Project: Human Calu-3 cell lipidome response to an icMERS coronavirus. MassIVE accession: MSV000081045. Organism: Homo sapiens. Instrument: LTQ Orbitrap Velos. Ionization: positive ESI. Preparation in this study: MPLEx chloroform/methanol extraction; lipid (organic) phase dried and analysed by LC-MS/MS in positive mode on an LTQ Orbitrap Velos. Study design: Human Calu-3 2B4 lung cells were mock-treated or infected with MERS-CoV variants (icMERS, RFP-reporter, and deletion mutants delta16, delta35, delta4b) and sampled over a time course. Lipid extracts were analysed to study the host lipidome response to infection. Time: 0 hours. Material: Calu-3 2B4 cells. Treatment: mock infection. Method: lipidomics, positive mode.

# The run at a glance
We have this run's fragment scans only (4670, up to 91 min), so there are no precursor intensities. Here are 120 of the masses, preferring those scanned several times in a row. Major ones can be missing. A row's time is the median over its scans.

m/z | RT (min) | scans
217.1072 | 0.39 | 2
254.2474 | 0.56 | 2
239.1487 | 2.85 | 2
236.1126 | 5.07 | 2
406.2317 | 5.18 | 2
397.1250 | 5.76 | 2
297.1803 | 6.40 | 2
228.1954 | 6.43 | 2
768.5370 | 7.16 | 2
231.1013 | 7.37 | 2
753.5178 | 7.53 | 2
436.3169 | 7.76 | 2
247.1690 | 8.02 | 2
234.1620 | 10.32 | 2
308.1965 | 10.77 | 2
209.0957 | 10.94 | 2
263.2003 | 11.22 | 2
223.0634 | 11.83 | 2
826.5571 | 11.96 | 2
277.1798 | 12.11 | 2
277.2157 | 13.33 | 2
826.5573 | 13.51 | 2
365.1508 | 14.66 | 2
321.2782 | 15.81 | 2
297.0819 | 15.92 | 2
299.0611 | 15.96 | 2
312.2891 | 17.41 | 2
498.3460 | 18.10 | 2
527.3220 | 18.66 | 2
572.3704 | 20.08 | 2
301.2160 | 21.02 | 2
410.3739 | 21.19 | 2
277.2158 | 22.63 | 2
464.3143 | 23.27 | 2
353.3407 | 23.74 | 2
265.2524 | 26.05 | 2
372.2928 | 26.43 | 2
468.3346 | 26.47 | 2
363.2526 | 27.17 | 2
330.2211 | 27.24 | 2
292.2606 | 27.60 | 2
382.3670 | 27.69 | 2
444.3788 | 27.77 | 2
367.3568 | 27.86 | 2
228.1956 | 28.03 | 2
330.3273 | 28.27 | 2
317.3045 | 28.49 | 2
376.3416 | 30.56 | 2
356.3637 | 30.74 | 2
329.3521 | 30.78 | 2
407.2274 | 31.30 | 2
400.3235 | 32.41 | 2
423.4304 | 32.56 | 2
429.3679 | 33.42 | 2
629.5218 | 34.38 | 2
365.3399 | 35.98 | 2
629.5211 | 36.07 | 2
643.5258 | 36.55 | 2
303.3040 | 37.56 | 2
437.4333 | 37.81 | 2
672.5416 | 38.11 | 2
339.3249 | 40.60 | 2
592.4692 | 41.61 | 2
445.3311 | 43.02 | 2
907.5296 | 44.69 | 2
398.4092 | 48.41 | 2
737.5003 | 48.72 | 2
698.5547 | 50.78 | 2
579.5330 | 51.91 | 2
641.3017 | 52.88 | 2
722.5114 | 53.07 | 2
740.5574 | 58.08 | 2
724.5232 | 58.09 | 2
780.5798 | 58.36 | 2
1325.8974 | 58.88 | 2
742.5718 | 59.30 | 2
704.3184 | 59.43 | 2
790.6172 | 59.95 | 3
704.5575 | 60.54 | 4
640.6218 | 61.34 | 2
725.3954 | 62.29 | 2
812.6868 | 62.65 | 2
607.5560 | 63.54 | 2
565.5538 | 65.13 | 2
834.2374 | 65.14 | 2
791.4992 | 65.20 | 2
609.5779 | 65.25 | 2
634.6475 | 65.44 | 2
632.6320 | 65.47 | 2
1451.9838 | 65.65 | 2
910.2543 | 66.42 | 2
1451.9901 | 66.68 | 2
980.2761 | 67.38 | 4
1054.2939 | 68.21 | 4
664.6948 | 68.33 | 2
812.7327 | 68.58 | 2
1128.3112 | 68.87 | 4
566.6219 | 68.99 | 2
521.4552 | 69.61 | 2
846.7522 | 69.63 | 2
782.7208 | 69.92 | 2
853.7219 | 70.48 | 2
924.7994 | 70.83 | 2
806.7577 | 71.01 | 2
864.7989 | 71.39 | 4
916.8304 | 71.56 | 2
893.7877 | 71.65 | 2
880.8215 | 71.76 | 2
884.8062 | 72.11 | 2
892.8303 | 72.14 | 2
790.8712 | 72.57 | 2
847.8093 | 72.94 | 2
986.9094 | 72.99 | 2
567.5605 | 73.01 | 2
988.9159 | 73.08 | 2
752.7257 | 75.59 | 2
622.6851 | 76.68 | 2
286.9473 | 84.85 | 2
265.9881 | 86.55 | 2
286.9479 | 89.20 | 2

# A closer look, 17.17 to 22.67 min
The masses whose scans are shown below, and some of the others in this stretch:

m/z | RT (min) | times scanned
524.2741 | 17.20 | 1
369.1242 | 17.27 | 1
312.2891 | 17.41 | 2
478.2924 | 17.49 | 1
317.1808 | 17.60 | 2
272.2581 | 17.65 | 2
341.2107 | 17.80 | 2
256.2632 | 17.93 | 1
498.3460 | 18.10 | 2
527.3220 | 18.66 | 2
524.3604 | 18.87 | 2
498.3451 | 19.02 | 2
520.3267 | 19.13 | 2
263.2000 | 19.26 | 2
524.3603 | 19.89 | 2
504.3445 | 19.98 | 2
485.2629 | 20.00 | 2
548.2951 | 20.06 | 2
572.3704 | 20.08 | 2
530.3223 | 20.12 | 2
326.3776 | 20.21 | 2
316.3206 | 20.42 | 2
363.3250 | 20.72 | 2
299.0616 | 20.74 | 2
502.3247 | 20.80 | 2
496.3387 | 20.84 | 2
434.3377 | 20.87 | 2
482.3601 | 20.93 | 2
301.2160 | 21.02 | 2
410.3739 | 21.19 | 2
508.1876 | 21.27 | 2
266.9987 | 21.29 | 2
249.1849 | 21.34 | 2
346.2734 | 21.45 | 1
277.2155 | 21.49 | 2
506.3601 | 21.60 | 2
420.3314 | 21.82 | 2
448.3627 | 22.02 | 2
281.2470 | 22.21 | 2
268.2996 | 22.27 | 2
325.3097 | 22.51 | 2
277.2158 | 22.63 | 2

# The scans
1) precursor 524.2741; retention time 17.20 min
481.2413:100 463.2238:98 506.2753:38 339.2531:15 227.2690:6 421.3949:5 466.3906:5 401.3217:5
Tentative composition C29H38N3O6+.

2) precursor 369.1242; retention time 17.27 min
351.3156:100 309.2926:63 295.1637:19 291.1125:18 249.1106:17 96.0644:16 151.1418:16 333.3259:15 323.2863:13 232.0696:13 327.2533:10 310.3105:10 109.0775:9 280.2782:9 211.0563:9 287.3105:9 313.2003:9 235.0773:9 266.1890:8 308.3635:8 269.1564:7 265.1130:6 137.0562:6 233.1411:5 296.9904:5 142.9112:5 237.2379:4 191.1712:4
Composition C21H22O4P+; not identified further. A better scan would help confirm this. Some main peaks are unassigned, so the spectrum may be mixed.

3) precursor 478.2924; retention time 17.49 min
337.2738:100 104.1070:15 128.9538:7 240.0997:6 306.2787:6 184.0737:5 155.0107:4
[M+H]+ of LPE 18:2, C23H44NO7P (rule-based lipid annotation). The chain is known only by its carbons and double bonds.
Peaks:
  155.0107 C3H8O5P+
  240.0997 C8H19NO5P+
  306.2787 C20H36NO+
  337.2738 C21H37O3+

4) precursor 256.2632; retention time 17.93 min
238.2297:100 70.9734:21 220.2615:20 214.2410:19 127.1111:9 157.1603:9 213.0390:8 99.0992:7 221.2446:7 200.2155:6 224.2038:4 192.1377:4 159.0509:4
Composition C16H34NO+; not identified further. (p = 0.91).
Peaks:
  127.1111 C8H15O+

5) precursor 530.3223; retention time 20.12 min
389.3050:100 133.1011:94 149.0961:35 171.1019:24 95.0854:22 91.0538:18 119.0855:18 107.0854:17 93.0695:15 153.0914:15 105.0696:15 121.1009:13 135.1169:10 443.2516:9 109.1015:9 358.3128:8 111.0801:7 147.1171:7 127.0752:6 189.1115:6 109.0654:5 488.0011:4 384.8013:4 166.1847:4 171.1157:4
Lipid: LPE 22:4 (C27H48NO7P, [M+H]+).
Peaks:
  91.0538 C7H7+
  93.0695 C7H9+
  95.0854 C7H11+
  105.0696 C8H9+
  107.0854 C8H11+
  109.0654 C7H9O+
  109.1015 C8H13+
  111.0801 C7H11O+
  119.0855 C9H11+
  121.1009 C9H13+
  127.0752 C7H11O2+
  133.1011 C10H13+
  135.1169 C10H15+
  147.1171 C11H15+
  149.0961 C10H13O+
  153.0914 C9H13O2+
  171.1019 C9H15O3+
  171.1157 C13H15+
  189.1115 C9H17O4+
  389.3050 C25H41O3+

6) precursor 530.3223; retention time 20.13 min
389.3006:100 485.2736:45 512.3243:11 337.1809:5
Tentative composition C27H49NO7P+. A better scan would help confirm this.

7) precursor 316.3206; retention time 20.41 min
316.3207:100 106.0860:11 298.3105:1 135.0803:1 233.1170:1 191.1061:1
Composition C19H42NO2+; not identified further. (p = 1.00).
Peaks:
  106.0860 C4H12NO2+
  298.3105 C19H40NO+ (H2O lost)
  316.3207 precursor

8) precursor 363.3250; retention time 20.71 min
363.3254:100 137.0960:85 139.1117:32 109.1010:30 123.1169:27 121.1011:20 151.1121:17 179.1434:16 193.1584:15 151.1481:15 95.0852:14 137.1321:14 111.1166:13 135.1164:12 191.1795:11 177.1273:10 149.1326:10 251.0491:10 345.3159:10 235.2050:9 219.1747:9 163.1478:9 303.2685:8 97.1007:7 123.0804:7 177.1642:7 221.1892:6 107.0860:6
Tentative composition C24H43O2+. (p = 0.81).
Peaks:
  95.0852 C7H11+
  97.1007 C7H13+
  107.0860 C8H11+
  109.1010 C8H13+
  111.1166 C8H15+
  121.1011 C9H13+
  123.0804 C8H11O+
  123.1169 C9H15+
  135.1164 C10H15+
  137.0960 C9H13O+
  137.1321 C10H17+
  139.1117 C9H15O+
  149.1326 C11H17+
  151.1121 C10H15O+
  151.1481 C11H19+
  163.1478 C12H19+
  177.1273 C12H17O+
  177.1642 C13H21+
  179.1434 C12H19O+
  191.1795 C14H23+
  193.1584 C13H21O+
  219.1747 C15H23O+
  221.1892 C15H25O+
  235.2050 C16H27O+
  303.2685 C21H35O+ (C3H8O lost)
  345.3159 C24H41O+ (H2O lost)
  363.3254 precursor

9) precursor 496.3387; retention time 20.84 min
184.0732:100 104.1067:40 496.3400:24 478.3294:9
Lipid: LPC 16:0 (C24H50NO7P, [M+H]+).
Peaks:
  104.1067 C5H14NO+
  184.0732 C5H15NO4P+
  478.3294 C24H49NO6P+ (H2O lost)
  496.3400 precursor

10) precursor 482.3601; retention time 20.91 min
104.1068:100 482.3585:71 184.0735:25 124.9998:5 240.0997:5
Lipid LPC O-16:0 (C24H52NO6P, [M+H]+), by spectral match. Belongs to ether lysophosphatidylcholine.
Peaks:
  104.1068 C5H14NO+
  124.9998 C2H6O4P+
  184.0735 C5H15NO4P+
  240.0997 C8H19NO5P+
  482.3585 precursor

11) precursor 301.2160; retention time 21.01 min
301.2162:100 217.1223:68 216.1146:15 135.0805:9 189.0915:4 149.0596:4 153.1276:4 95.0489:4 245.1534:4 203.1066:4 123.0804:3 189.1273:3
Composition C20H29O2+; not identified further. (p = 1.00).
Peaks:
  95.0489 C6H7O+
  123.0804 C8H11O+
  135.0805 C9H11O+
  149.0596 C9H9O2+
  153.1276 C10H17O+
  189.0915 C12H13O2+
  189.1273 C13H17O+
  203.1066 C13H15O2+ (C7H14 lost)
  216.1146 C14H16O2+•
  217.1223 C14H17O2+ (C6H12 lost)
  245.1534 C16H21O2+ (C4H8 lost)
  301.2162 precursor

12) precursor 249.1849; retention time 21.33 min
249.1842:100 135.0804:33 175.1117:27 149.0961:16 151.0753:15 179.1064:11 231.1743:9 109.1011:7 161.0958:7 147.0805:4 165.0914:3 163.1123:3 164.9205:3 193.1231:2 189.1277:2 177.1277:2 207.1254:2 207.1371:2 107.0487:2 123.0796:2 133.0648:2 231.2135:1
Composition C16H25O2+; not identified further. (p = 1.00).
Peaks:
  107.0487 C7H7O+
  109.1011 C8H13+
  123.0796 C8H11O+
  133.0648 C9H9O+
  135.0804 C9H11O+
  147.0805 C10H11O+
  149.0961 C10H13O+
  151.0753 C9H11O2+ (C7H14 lost)
  161.0958 C11H13O+ (C5H12O lost)
  163.1123 C11H15O+ (C5H10O lost)
  165.0914 C10H13O2+ (C6H12 lost)
  175.1117 C12H15O+ (C4H10O lost)
  177.1277 C12H17O+ (C4H8O lost)
  179.1064 C11H15O2+ (C5H10 lost)
  189.1277 C13H17O+ (C3H8O lost)
  193.1231 C12H17O2+ (C4H8 lost)
  207.1371 C13H19O2+ (C3H6 lost)
  231.1743 C16H23O+ (H2O lost)
  249.1842 precursor

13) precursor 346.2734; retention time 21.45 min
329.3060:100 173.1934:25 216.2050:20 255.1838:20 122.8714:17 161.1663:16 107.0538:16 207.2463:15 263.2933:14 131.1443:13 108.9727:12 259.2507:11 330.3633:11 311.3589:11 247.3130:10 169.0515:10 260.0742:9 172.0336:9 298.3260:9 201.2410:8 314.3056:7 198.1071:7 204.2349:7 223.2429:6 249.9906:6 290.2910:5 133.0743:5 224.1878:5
Tentative composition C22H36NO2+. Some main peaks are unassigned, so the spectrum may be mixed.

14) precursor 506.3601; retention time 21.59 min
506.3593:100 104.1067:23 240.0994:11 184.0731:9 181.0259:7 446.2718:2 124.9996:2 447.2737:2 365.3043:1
[M+H]+ of LPC O-18:2, C26H52NO6P. (p = 0.92).
Peaks:
  104.1067 C5H14NO+
  124.9996 C2H6O4P+
  181.0259 C5H10O5P+
  184.0731 C5H15NO4P+
  240.0994 C8H19NO5P+
  365.3043 C23H41O3+
  506.3593 precursor

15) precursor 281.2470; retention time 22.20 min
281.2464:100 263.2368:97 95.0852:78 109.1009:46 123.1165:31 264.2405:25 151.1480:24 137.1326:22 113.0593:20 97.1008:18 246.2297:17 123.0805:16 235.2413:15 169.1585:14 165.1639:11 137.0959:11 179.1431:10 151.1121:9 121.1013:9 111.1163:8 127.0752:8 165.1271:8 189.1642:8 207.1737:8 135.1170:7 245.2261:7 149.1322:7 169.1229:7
Composition C18H33O2+; not identified further. (p = 1.00).
Peaks:
  95.0852 C7H11+
  97.1008 C7H13+
  109.1009 C8H13+
  111.1163 C8H15+
  113.0593 C6H9O2+
  121.1013 C9H13+
  123.0805 C8H11O+
  123.1165 C9H15+
  127.0752 C7H11O2+
  135.1170 C10H15+
  137.0959 C9H13O+
  137.1326 C10H17+
  149.1322 C11H17+
  151.1121 C10H15O+
  151.1480 C11H19+
  165.1271 C11H17O+
  165.1639 C12H21+
  169.1229 C10H17O2+
  169.1585 C11H21O+
  179.1431 C12H19O+
  207.1737 C14H23O+ (C4H10O lost)
  235.2413 C17H31+ (CH2O2 lost)
  245.2261 C18H29+ (2 H2O lost)
  263.2368 C18H31O+ (H2O lost)
  281.2464 precursor

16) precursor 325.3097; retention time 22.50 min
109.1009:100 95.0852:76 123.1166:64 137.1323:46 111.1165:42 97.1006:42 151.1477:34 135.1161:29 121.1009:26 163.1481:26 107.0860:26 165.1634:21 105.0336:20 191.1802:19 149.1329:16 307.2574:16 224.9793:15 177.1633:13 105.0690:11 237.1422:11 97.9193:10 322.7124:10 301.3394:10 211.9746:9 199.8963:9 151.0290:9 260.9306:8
C21H41O2+; most likely C21H40O2 as [M+H]+. No structure assigned. (p = 0.87).
Peaks:
  95.0852 C7H11+
  97.1006 C7H13+
  105.0690 C8H9+
  107.0860 C8H11+
  109.1009 C8H13+
  111.1165 C8H15+
  121.1009 C9H13+
  123.1166 C9H15+
  135.1161 C10H15+
  137.1323 C10H17+
  149.1329 C11H17+
  151.1477 C11H19+
  163.1481 C12H19+
  165.1634 C12H21+
  177.1633 C13H21+

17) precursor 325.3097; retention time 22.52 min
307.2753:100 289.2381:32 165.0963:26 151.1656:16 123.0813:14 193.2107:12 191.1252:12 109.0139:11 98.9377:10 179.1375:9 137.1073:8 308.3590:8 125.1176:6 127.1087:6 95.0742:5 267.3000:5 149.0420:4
Composition C21H41O2+; not identified further. A better scan would help confirm this. Some main peaks are unassigned, so the spectrum may be mixed.

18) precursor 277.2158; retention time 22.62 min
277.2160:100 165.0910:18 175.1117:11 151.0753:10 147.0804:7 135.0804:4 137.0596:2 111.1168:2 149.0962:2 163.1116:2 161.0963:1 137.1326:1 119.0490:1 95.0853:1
Composition C18H29O2+; not identified further. (p = 1.00).
Peaks:
  95.0853 C7H11+
  111.1168 C8H15+
  119.0490 C8H7O+
  135.0804 C9H11O+
  137.0596 C8H9O2+
  137.1326 C10H17+
  147.0804 C10H11O+
  149.0962 C10H13O+
  151.0753 C9H11O2+
  161.0963 C11H13O+
  163.1116 C11H15O+
  165.0910 C10H13O2+
  175.1117 C12H15O+
  277.2160 precursor

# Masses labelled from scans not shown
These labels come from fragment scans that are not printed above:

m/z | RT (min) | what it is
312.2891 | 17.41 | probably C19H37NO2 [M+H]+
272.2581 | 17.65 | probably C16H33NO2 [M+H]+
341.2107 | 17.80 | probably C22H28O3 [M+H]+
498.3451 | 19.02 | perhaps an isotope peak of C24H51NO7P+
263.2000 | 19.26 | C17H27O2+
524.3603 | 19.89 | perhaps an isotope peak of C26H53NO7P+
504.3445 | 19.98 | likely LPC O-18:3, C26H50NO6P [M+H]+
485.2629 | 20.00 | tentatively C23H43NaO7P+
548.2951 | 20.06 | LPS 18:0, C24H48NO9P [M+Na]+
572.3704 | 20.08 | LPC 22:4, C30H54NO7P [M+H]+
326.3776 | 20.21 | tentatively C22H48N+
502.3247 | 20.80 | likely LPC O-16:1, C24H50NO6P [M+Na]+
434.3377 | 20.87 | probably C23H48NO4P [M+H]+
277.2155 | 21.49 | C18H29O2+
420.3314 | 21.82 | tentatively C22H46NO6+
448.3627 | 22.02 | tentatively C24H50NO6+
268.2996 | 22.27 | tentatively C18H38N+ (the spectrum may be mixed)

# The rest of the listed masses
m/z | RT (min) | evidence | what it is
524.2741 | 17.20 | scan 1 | tentatively C29H38N3O6+
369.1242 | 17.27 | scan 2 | probably C21H22O4P+ (the spectrum may be mixed)
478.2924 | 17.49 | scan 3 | LPE 18:2, C23H44NO7P [M+H]+
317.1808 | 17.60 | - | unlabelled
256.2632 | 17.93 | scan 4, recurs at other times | C16H34NO+ (perhaps background, or a peak's tail)
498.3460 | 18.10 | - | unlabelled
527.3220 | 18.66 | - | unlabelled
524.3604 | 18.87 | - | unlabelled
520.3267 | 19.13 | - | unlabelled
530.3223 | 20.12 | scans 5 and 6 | LPE 22:4, C27H48NO7P [M+H]+
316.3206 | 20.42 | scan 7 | C19H42NO2+
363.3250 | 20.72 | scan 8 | tentatively C24H43O2+
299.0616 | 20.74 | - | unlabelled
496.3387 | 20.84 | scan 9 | LPC 16:0, C24H50NO7P [M+H]+
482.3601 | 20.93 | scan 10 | putatively LPC O-16:0, C24H52NO6P [M+H]+
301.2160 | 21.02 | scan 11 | C20H29O2+
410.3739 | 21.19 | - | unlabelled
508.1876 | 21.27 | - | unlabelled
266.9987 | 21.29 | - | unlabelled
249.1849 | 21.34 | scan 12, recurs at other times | C16H25O2+ (perhaps background, or a peak's tail)
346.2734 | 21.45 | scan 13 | tentatively C22H36NO2+ (the spectrum may be mixed)
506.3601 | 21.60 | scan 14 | LPC O-18:2, C26H52NO6P [M+H]+
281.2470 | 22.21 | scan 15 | C18H33O2+
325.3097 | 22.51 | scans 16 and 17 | probably C21H40O2 [M+H]+
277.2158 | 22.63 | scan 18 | C18H29O2+